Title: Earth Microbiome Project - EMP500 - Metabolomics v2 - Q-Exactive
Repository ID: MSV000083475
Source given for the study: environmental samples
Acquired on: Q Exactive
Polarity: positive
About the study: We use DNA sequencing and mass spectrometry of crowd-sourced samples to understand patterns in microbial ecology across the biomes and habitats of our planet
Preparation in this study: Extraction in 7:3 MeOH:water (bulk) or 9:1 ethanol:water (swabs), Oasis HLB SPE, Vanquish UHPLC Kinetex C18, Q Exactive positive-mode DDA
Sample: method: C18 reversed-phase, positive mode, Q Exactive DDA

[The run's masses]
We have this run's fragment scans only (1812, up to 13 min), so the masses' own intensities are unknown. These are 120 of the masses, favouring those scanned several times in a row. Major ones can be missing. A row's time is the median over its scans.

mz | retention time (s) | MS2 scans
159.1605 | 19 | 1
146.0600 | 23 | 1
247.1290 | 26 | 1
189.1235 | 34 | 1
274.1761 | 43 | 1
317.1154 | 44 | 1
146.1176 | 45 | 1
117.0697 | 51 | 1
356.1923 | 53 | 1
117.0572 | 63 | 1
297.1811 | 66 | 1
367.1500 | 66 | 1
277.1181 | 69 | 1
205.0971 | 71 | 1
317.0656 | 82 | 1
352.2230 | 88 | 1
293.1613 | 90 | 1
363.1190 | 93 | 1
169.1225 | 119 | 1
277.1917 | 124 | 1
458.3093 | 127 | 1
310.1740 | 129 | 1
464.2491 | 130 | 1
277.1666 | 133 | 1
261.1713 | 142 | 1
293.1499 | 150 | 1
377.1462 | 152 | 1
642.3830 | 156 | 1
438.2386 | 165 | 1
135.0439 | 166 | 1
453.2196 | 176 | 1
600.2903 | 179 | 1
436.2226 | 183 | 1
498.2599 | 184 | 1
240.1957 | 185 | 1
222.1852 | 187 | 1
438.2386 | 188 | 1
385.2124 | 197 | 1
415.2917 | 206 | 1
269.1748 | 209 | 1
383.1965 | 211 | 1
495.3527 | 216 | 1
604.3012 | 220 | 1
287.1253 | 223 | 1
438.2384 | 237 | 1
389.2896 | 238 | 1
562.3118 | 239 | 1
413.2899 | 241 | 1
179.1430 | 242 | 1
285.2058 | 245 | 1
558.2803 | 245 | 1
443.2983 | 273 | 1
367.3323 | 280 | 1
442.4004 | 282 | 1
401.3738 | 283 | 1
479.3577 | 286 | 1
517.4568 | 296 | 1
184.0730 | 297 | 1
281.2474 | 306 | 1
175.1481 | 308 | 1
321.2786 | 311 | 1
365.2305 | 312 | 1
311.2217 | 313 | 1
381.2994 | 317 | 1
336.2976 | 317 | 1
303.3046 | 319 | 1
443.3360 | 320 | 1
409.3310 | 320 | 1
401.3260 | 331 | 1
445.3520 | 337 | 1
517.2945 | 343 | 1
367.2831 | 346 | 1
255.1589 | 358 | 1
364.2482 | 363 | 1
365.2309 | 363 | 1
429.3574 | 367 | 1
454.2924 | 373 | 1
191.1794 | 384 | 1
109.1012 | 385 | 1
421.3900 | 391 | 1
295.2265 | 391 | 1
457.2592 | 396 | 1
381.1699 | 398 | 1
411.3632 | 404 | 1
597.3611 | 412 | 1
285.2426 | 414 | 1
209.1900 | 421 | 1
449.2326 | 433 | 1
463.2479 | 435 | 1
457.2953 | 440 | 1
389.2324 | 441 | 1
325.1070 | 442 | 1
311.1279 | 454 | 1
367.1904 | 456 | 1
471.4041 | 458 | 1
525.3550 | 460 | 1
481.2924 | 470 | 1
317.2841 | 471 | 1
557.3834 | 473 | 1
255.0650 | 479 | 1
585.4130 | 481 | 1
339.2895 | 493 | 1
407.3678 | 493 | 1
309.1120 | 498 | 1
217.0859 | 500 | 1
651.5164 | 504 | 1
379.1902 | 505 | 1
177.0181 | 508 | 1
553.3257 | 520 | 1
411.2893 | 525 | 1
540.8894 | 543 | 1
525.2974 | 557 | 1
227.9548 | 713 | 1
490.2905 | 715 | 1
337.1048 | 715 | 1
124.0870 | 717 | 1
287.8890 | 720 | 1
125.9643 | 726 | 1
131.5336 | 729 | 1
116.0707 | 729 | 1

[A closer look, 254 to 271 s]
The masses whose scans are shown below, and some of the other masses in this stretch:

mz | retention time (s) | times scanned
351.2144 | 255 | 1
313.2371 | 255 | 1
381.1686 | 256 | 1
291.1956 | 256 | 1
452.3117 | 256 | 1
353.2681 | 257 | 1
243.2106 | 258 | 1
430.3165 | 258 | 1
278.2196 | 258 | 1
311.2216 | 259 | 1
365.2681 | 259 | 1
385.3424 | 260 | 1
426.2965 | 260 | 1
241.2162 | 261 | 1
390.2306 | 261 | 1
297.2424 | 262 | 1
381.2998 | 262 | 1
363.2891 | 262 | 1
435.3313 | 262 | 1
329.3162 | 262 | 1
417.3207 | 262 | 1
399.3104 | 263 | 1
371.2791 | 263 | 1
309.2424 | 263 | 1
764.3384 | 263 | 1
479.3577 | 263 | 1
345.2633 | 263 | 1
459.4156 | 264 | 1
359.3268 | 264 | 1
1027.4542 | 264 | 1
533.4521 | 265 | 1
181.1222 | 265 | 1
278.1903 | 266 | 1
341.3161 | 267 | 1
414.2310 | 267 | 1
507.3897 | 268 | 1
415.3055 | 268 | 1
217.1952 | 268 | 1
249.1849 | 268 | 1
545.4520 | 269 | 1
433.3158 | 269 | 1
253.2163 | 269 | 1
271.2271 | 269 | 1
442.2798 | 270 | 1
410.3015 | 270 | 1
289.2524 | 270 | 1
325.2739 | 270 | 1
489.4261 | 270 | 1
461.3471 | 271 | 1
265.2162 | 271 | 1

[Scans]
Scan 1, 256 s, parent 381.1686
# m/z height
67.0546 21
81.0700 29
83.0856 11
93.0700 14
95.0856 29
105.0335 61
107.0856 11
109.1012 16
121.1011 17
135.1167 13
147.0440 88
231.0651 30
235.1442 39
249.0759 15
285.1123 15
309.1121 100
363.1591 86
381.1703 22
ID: Neutral losses: H2O to 363.1591. Low-mass fragments fit 109.1012 C8H13+, 107.0856 C8H11+, 95.0856 C7H11+, 93.0700 C7H9+, 83.0856 C6H11+, 81.0700 C6H9+, 67.0546 C5H7+. Ranked ion formulas (unconfirmed): C15H29N2O7S+, score 0.10. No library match.

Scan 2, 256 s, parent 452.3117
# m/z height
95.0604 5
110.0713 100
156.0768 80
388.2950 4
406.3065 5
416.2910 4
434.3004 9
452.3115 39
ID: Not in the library, but it fragments like FA 14:1 amide of histidine offset by +88.0524 = +C4H8O2. 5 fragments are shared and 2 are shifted. Ion C24H42N3O5+, neutral C24H41N3O5.
Peak assignments:
95.0604: C5H7N2+
110.0713: C5H8N3+
156.0768: C6H10N3O2+
406.3065: C23H40N3O3+ loss of CH2O2
434.3004: C24H40N3O4+ loss of H2O
452.3115: precursor

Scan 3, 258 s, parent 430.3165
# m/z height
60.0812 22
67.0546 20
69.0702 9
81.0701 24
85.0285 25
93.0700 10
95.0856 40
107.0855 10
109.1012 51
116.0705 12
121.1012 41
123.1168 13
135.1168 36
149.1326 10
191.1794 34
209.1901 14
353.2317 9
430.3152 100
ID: acylcarnitine; CAR 16:1;O2; C23H43NO6; [M+H]+. The places of the oxygens and of any double bond are not determined.
Peak assignments:
60.0812: C3H10N+
67.0546: C5H7+
69.0702: C5H9+
81.0701: C6H9+
85.0285: C4H5O2+
93.0700: C7H9+
95.0856: C7H11+
107.0855: C8H11+
109.1012: C8H13+
116.0705: C5H10NO2+
149.1326: C11H17+
191.1794: C14H23+
209.1901: C14H25O+
353.2317: C20H33O5+
430.3152: precursor

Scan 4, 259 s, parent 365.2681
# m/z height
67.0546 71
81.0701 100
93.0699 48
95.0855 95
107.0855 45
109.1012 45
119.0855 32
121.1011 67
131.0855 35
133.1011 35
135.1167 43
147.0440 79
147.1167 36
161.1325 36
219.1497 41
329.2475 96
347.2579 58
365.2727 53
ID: Neutral losses: H2O to 347.2579, 2 H2O to 329.2475. Low-mass fragments fit 161.1325 C12H17+, 147.1167 C11H15+, 131.0855 C10H11+, 119.0855 C9H11+, 109.1012 C8H13+, 107.0855 C8H11+, 95.0855 C7H11+, 93.0699 C7H9+, 81.0701 C6H9+, 67.0546 C5H7+. Formula: undetermined. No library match.

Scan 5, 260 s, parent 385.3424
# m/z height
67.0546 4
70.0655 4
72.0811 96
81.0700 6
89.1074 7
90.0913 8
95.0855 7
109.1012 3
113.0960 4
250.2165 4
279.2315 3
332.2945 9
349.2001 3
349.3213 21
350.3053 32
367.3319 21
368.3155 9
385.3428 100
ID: C22H45N2O3+; most likely C22H44N2O3 as [M+H]+. No structure assigned.
Peak assignments:
67.0546: C5H7+
70.0655: C4H8N+
72.0811: C4H10N+
81.0700: C6H9+
89.1074: C4H13N2+
90.0913: C4H12NO+
95.0855: C7H11+
113.0960: C7H13O+
332.2945: C22H38NO+ loss of 2 H2O + NH3
349.3213: C22H41N2O+ loss of 2 H2O
350.3053: C22H40NO2+ loss of H2O + NH3
367.3319: C22H43N2O2+ loss of H2O
368.3155: C22H42NO3+ loss of NH3
385.3428: precursor

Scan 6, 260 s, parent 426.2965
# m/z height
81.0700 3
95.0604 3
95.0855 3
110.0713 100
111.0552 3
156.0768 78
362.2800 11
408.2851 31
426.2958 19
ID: C22H40N3O5+; most likely C22H39N3O5 as [M+H]+. No structure assigned.
Possible structures for C22H39N3O5 [M+H]+ (probability):
O=C(CCCCCCCCC(O)CCCCCCO)NC(Cc1cnc[nH]1)C(=O)O (in silico) 11%
O=C(CC(O)CCCCCCCCCCCCCO)NC(Cc1c[nH]cn1)C(=O)O (in silico) 6%
other 83%
Peak assignments:
110.0713: C5H8N3+
156.0768: C6H10N3O2+
362.2800: C21H36N3O2+ loss of CH2O2 + H2O
408.2851: C22H38N3O4+ loss of H2O
426.2958: precursor

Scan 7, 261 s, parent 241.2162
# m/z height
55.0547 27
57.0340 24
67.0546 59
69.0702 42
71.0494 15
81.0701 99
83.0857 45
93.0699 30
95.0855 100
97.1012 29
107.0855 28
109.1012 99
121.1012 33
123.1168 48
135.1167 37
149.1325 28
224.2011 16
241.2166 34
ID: Ion formula C15H29O2+; adduct and structure open.
Peak assignments:
55.0547: C4H7+ loss of C11H22O2
57.0340: C3H5O+ loss of C12H24O
67.0546: C5H7+ loss of C10H22O2
69.0702: C5H9+ loss of C10H20O2
71.0494: C4H7O+ loss of C11H22O
81.0701: C6H9+ loss of C9H20O2
83.0857: C6H11+ loss of C9H18O2
93.0699: C7H9+
95.0855: C7H11+ loss of C8H18O2
97.1012: C7H13+ loss of C8H16O2
107.0855: C8H11+
109.1012: C8H13+ loss of C7H16O2
241.2166: precursor

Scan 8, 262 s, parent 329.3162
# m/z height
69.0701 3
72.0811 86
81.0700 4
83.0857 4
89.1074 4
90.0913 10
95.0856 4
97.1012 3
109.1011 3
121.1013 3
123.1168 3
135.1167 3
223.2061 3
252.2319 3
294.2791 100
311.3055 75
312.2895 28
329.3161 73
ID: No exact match. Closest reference: 3-hydroxylauroyl putrescine, CCCCCCCCCC(O)CC(=O)NCCCCN ([M+H]+ 287.2693), shifted by +42.0470 (+C3H6). (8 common, 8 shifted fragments) That gives C19H40N2O2 ([M+H]+). Probably C3H6 more (longer chain); the site is not known. The link is tentative.
Peak assignments:
69.0701: C5H9+
72.0811: C4H10N+
81.0700: C6H9+
83.0857: C6H11+
89.1074: C4H13N2+
95.0856: C7H11+
97.1012: C7H13+
252.2319: C16H30NO+
294.2791: C19H36NO+ loss of H2O + NH3
311.3055: C19H39N2O+ loss of H2O
312.2895: C19H38NO2+ loss of NH3
329.3161: precursor

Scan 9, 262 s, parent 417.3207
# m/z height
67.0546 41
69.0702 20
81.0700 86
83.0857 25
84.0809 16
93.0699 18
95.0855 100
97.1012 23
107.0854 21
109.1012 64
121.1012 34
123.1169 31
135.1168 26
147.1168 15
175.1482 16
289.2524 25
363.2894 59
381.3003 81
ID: Neutral losses: 2 H2O to 381.3003, 3 H2O to 363.2894. Low-mass fragments fit 147.1168 C11H15+, 109.1012 C8H13+, 107.0854 C8H11+, 97.1012 C7H13+, 95.0855 C7H11+, 93.0699 C7H9+, 84.0809 C5H10N+, 83.0857 C6H11+, 81.0700 C6H9+, 69.0702 C5H9+, 67.0546 C5H7+. Often a marker: 84.0809 (lysine or pipecolate immonium); isomers are possible. Formula: undetermined. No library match.

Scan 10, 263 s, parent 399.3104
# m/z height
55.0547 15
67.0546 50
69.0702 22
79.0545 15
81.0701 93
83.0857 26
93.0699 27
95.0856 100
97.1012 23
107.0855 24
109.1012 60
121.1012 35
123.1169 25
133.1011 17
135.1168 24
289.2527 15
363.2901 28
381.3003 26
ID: Ion formula C23H43O5+; adduct and structure open. This ion alone may not settle the call.
Peak assignments:
55.0547: C4H7+
67.0546: C5H7+
69.0702: C5H9+
79.0545: C6H7+
81.0701: C6H9+
83.0857: C6H11+
93.0699: C7H9+
95.0856: C7H11+
97.1012: C7H13+
107.0855: C8H11+
109.1012: C8H13+
289.2527: C20H33O+
363.2901: C23H39O3+ loss of 2 H2O
381.3003: C23H41O4+ loss of H2O

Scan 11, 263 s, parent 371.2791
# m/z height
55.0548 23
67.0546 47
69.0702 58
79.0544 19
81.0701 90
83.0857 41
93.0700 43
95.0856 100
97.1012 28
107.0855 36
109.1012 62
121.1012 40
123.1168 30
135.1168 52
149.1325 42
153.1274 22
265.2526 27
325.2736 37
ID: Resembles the [M+H]+ spectrum of MG 18:1 (m/z 357.2999); the precursor differs by +O -H2. (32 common, 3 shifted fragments) Likely C21H38O5, observed as [M+H]+. Reads as CH2 oxidized to a carbonyl. The formula is firmer than the structure.
Peak assignments:
55.0548: C4H7+
67.0546: C5H7+
69.0702: C5H9+
79.0544: C6H7+
81.0701: C6H9+
83.0857: C6H11+
93.0700: C7H9+
95.0856: C7H11+
97.1012: C7H13+
107.0855: C8H11+
109.1012: C8H13+
149.1325: C11H17+
153.1274: C10H17O+
265.2526: C18H33O+ loss of C3H6O4

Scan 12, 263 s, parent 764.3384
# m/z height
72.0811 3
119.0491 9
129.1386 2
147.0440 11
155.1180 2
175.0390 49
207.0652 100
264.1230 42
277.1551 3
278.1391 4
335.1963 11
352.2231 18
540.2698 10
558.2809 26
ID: C40H50N3O12+; most likely C40H49N3O12 as [M+H]+. No structure assigned. Class: Cinnamic acids and derivatives.
Possible structures for C40H49N3O12 [M+H]+ (probability):
COc1cc(C=CC(=O)NCCCCN(CCCNC(=O)C=Cc2cc(OC)c(O)c(OC)c2)C(=O)C=Cc2cc(OC)c(O)c(OC)c2)cc(OC)c1O (in silico) 19%
other 81%
Peak assignments:
119.0491: C8H7O+
147.0440: C9H7O2+
175.0390: C10H7O3+
207.0652: C11H11O4+
264.1230: C14H18NO4+
335.1963: C18H27N2O4+
352.2231: C18H30N3O4+
540.2698: C29H38N3O7+
558.2809: C29H40N3O8+

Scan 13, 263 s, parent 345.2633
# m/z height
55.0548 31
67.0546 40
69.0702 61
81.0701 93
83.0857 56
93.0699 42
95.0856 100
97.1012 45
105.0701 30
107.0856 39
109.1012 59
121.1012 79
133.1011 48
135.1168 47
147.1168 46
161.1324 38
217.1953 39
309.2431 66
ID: A weak lead: MG 16:1;O, C19H36O5, [M+H]+.
Peak assignments:
55.0548: C4H7+
67.0546: C5H7+
69.0702: C5H9+
81.0701: C6H9+
83.0857: C6H11+
93.0699: C7H9+
95.0856: C7H11+
97.1012: C7H13+
105.0701: C8H9+
107.0856: C8H11+
109.1012: C8H13+
147.1168: C11H15+
161.1324: C12H17+
217.1953: C16H25+
309.2431: C19H33O3+ loss of 2 H2O

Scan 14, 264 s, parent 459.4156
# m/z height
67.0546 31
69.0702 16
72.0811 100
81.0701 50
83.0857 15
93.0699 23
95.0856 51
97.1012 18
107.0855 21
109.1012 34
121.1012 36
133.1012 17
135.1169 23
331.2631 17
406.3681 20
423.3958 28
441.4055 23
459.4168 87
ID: Best ion formula, uncertain: C26H55N2O4+.
Peak assignments:
67.0546: C5H7+
69.0702: C5H9+
72.0811: C4H10N+
81.0701: C6H9+
83.0857: C6H11+
93.0699: C7H9+
95.0856: C7H11+
97.1012: C7H13+
107.0855: C8H11+
109.1012: C8H13+
406.3681: C26H48NO2+ loss of 2 H2O + NH3
423.3958: C26H51N2O2+ loss of 2 H2O
441.4055: C26H53N2O3+ loss of H2O
459.4168: precursor

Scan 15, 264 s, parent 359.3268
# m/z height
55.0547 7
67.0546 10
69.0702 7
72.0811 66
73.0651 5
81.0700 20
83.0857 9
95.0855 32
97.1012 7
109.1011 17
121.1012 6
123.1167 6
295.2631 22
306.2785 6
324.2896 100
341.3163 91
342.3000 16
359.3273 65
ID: C20H43N2O3+; most likely C20H42N2O3 as [M+H]+. No structure assigned.
Possible structures for C20H42N2O3 [M+H]+ (probability):
NCCCCNC(=O)CCCCCCCCC(O)CCCCCCO (in silico) 9%
NCCCCNC(=O)CCCCCCCC(O)CCCCCCCO (in silico) 7%
other 84%
Peak assignments:
55.0547: C4H7+
67.0546: C5H7+
69.0702: C5H9+
72.0811: C4H10N+
73.0651: C4H9O+
81.0700: C6H9+
83.0857: C6H11+
95.0855: C7H11+
97.1012: C7H13+
109.1011: C8H13+
295.2631: C19H35O2+
306.2785: C20H36NO+ loss of 2 H2O + NH3
324.2896: C20H38NO2+ loss of H2O + NH3
341.3163: C20H41N2O2+ loss of H2O
342.3000: C20H40NO3+ loss of NH3
359.3273: precursor

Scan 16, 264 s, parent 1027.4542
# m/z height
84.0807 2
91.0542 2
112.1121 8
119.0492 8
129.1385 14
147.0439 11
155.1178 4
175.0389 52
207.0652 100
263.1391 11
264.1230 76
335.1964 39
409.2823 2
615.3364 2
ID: Low-mass fragments fit 129.1385 C7H17N2+, 112.1121 C7H14N+. Formula: undetermined. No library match.

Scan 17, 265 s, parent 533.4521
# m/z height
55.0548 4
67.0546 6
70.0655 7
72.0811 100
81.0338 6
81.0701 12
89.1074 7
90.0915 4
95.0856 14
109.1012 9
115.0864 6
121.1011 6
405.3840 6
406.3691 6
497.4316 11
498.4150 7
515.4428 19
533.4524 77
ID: C29H61N2O6+; most likely C29H60N2O6 as [M+H]+. No structure assigned. Class: Fatty Acyls.
Peak assignments:
55.0548: C4H7+
67.0546: C5H7+
70.0655: C4H8N+
72.0811: C4H10N+
81.0338: C5H5O+
81.0701: C6H9+
89.1074: C4H13N2+
90.0915: C4H12NO+
95.0856: C7H11+
109.1012: C8H13+
115.0864: C5H11N2O+
405.3840: C26H49N2O+
406.3691: C26H48NO2+
497.4316: C29H57N2O4+ loss of 2 H2O
498.4150: C29H56NO5+ loss of H2O + NH3
515.4428: C29H59N2O5+ loss of H2O
533.4524: precursor

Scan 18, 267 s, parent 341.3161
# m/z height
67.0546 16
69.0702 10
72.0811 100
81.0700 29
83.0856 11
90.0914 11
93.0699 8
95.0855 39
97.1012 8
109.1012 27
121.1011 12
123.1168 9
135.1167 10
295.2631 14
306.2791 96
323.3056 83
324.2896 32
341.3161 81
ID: Comes out with scan 15, and together they fit one molecule, C20H42N2O3, as [M+H]+ there and [M+H-H2O]+ here. That would make the ion C20H41N2O2+.
Peak assignments:
67.0546: C5H7+
69.0702: C5H9+
72.0811: C4H10N+
81.0700: C6H9+
83.0856: C6H11+
90.0914: C4H12NO+
93.0699: C7H9+
95.0855: C7H11+
97.1012: C7H13+
109.1012: C8H13+
295.2631: C19H35O2+ loss of CH6N2
306.2791: C20H36NO+ loss of H2O + NH3
323.3056: C20H39N2O+ loss of H2O
324.2896: C20H38NO2+ loss of NH3
341.3161: precursor

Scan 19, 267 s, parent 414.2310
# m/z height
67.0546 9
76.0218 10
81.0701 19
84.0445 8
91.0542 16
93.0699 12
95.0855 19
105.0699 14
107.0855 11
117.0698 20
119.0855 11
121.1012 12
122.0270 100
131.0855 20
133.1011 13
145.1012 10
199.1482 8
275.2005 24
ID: Best ion formula, uncertain: C21H36NO5S+.
Peak assignments:
67.0546: C5H7+
76.0218: C2H6NS+
81.0701: C6H9+
84.0445: C4H6NO+
91.0542: C7H7+
93.0699: C7H9+
95.0855: C7H11+
105.0699: C8H9+
107.0855: C8H11+
117.0698: C9H9+
119.0855: C9H11+
122.0270: C3H8NO2S+
131.0855: C10H11+
145.1012: C11H13+
199.1482: C15H19+
275.2005: C18H27O2+ loss of C3H9NO3S

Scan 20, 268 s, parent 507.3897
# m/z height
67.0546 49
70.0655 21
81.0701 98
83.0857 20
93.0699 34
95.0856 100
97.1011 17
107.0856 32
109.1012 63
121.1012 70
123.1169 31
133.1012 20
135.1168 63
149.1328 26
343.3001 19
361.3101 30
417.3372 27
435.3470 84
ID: Low-mass fragments fit 149.1328 C11H17+, 109.1012 C8H13+, 107.0856 C8H11+, 97.1011 C7H13+, 95.0856 C7H11+, 93.0699 C7H9+, 83.0857 C6H11+, 81.0701 C6H9+, 70.0655 C4H8N+, 67.0546 C5H7+. Often a marker: 70.0655 (proline immonium); isomers are possible. Formula: undetermined. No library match.

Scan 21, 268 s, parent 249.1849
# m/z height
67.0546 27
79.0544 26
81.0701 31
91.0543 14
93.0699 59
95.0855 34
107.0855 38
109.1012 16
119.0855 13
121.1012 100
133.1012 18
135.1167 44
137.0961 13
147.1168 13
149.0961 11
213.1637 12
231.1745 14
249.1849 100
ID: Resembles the [M+H-H2O]+ spectrum of FA 18:3;O (m/z 277.2162); the precursor differs by -C2H4. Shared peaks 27, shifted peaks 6. Ion formula C16H25O2+. The link is tentative.
Peak assignments:
67.0546: C5H7+ loss of C11H18O2
79.0544: C6H7+ loss of C10H18O2
81.0701: C6H9+ loss of C10H16O2
91.0543: C7H7+ loss of C9H18O2
93.0699: C7H9+ loss of C9H16O2
95.0855: C7H11+ loss of C9H14O2
107.0855: C8H11+ loss of C8H14O2
109.1012: C8H13+ loss of C8H12O2
119.0855: C9H11+ loss of C7H14O2
137.0961: C9H13O+ loss of C7H12O
147.1168: C11H15+ loss of C5H10O2
149.0961: C10H13O+ loss of C6H12O
213.1637: C16H21+ loss of 2 H2O
231.1745: C16H23O+ loss of H2O
249.1849: precursor

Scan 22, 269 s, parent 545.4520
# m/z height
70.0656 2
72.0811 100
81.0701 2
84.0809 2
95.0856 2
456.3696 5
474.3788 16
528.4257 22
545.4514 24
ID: Best ion formula, uncertain: C30H61N2O6+.
Peak assignments:
72.0811: C4H10N+
456.3696: C26H50NO5+ loss of C4H11NO
474.3788: C26H52NO6+ loss of C4H9N
528.4257: C30H58NO6+ loss of NH3
545.4514: precursor

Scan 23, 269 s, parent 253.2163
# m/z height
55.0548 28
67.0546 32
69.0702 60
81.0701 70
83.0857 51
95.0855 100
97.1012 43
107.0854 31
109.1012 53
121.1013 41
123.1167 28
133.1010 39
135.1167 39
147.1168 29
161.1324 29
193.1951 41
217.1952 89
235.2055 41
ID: Ion formula C16H29O2+; adduct and structure open.
Peak assignments:
55.0548: C4H7+ loss of C12H22O2
67.0546: C5H7+ loss of C11H22O2
69.0702: C5H9+ loss of C11H20O2
81.0701: C6H9+ loss of C10H20O2
83.0857: C6H11+ loss of C10H18O2
95.0855: C7H11+ loss of C9H18O2
97.1012: C7H13+ loss of C9H16O2
107.0854: C8H11+ loss of C8H18O2
109.1012: C8H13+ loss of C8H16O2
193.1951: C14H25+ loss of C2H4O2
217.1952: C16H25+ loss of 2 H2O
235.2055: C16H27O+ loss of H2O

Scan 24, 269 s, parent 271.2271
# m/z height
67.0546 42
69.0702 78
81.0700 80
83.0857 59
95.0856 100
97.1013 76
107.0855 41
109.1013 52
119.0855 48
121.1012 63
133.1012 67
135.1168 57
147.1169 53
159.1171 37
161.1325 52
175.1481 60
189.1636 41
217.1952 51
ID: Ion formula C16H31O3+; adduct and structure open.
Peak assignments:
67.0546: C5H7+
69.0702: C5H9+
81.0700: C6H9+ loss of C10H22O3
83.0857: C6H11+ loss of C10H20O3
95.0856: C7H11+ loss of C9H20O3
97.1013: C7H13+ loss of C9H18O3
107.0855: C8H11+
109.1013: C8H13+ loss of C8H18O3
119.0855: C9H11+
147.1169: C11H15+
175.1481: C13H19+
189.1636: C14H21+
217.1952: C16H25+ loss of 3 H2O

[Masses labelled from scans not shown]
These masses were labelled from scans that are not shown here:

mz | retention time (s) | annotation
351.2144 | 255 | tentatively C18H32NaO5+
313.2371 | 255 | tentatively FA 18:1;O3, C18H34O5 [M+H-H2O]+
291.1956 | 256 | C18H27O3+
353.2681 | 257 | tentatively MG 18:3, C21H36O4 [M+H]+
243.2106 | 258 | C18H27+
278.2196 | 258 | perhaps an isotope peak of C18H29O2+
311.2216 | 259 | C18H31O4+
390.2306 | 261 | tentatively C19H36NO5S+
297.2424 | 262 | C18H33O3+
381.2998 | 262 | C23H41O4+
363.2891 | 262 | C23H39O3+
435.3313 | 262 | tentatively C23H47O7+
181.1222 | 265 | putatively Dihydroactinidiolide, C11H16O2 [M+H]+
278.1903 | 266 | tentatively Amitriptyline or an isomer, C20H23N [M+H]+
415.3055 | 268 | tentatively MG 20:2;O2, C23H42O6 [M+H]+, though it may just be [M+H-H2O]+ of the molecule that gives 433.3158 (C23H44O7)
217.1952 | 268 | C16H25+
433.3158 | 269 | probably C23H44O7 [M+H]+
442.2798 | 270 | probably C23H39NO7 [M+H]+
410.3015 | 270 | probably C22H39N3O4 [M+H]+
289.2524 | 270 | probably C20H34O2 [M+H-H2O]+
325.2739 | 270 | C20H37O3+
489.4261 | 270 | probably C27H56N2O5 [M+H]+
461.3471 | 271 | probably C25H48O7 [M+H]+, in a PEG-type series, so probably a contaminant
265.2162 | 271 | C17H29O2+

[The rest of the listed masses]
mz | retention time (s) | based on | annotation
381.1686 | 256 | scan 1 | unassigned
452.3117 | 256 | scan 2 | C24H42N3O5+
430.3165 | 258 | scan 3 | CAR 16:1;O2, C23H43NO6 [M+H]+
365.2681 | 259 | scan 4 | unassigned
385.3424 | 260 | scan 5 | probably C22H44N2O3 [M+H]+
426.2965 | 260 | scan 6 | probably C22H39N3O5 [M+H]+
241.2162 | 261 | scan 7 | C15H29O2+
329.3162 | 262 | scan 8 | probably C19H40N2O2 [M+H]+
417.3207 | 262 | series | likely a PEG-type polymer or detergent, one of a series with steps of C2H4O
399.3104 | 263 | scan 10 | probably C23H43O5+, in a PEG-type series, so probably a contaminant
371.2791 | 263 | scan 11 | probably C21H38O5 [M+H]+
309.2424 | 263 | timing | probably [M+H-2H2O]+ of the molecule that gives 345.2633 (tentatively MG 16:1;O)
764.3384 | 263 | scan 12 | probably C40H49N3O12 [M+H]+
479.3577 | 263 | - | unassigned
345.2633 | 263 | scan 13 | tentatively MG 16:1;O, C19H36O5 [M+H]+
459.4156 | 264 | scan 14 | tentatively C26H55N2O4+
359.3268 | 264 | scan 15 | probably C20H42N2O3 [M+H]+
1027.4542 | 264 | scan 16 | unassigned
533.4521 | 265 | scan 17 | probably C29H60N2O6 [M+H]+
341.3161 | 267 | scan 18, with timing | probably [M+H-H2O]+ of the molecule that gives 359.3268 (C20H42N2O3)
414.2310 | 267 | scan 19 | tentatively C21H36NO5S+
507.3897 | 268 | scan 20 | unassigned
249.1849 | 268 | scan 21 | C16H25O2+
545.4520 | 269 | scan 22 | tentatively C30H61N2O6+
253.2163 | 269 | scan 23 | C16H29O2+
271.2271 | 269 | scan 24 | C16H31O3+

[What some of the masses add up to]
- At 263 s, 2 masses probably come from one molecule, tentatively MG 16:1;O (C19H36O5): 345.2633 [M+H]+ and 309.2424 [M+H-2H2O]+.
- At 264 s, 2 masses probably come from one molecule, C20H42N2O3: 359.3268 [M+H]+ and 341.3161 [M+H-H2O]+.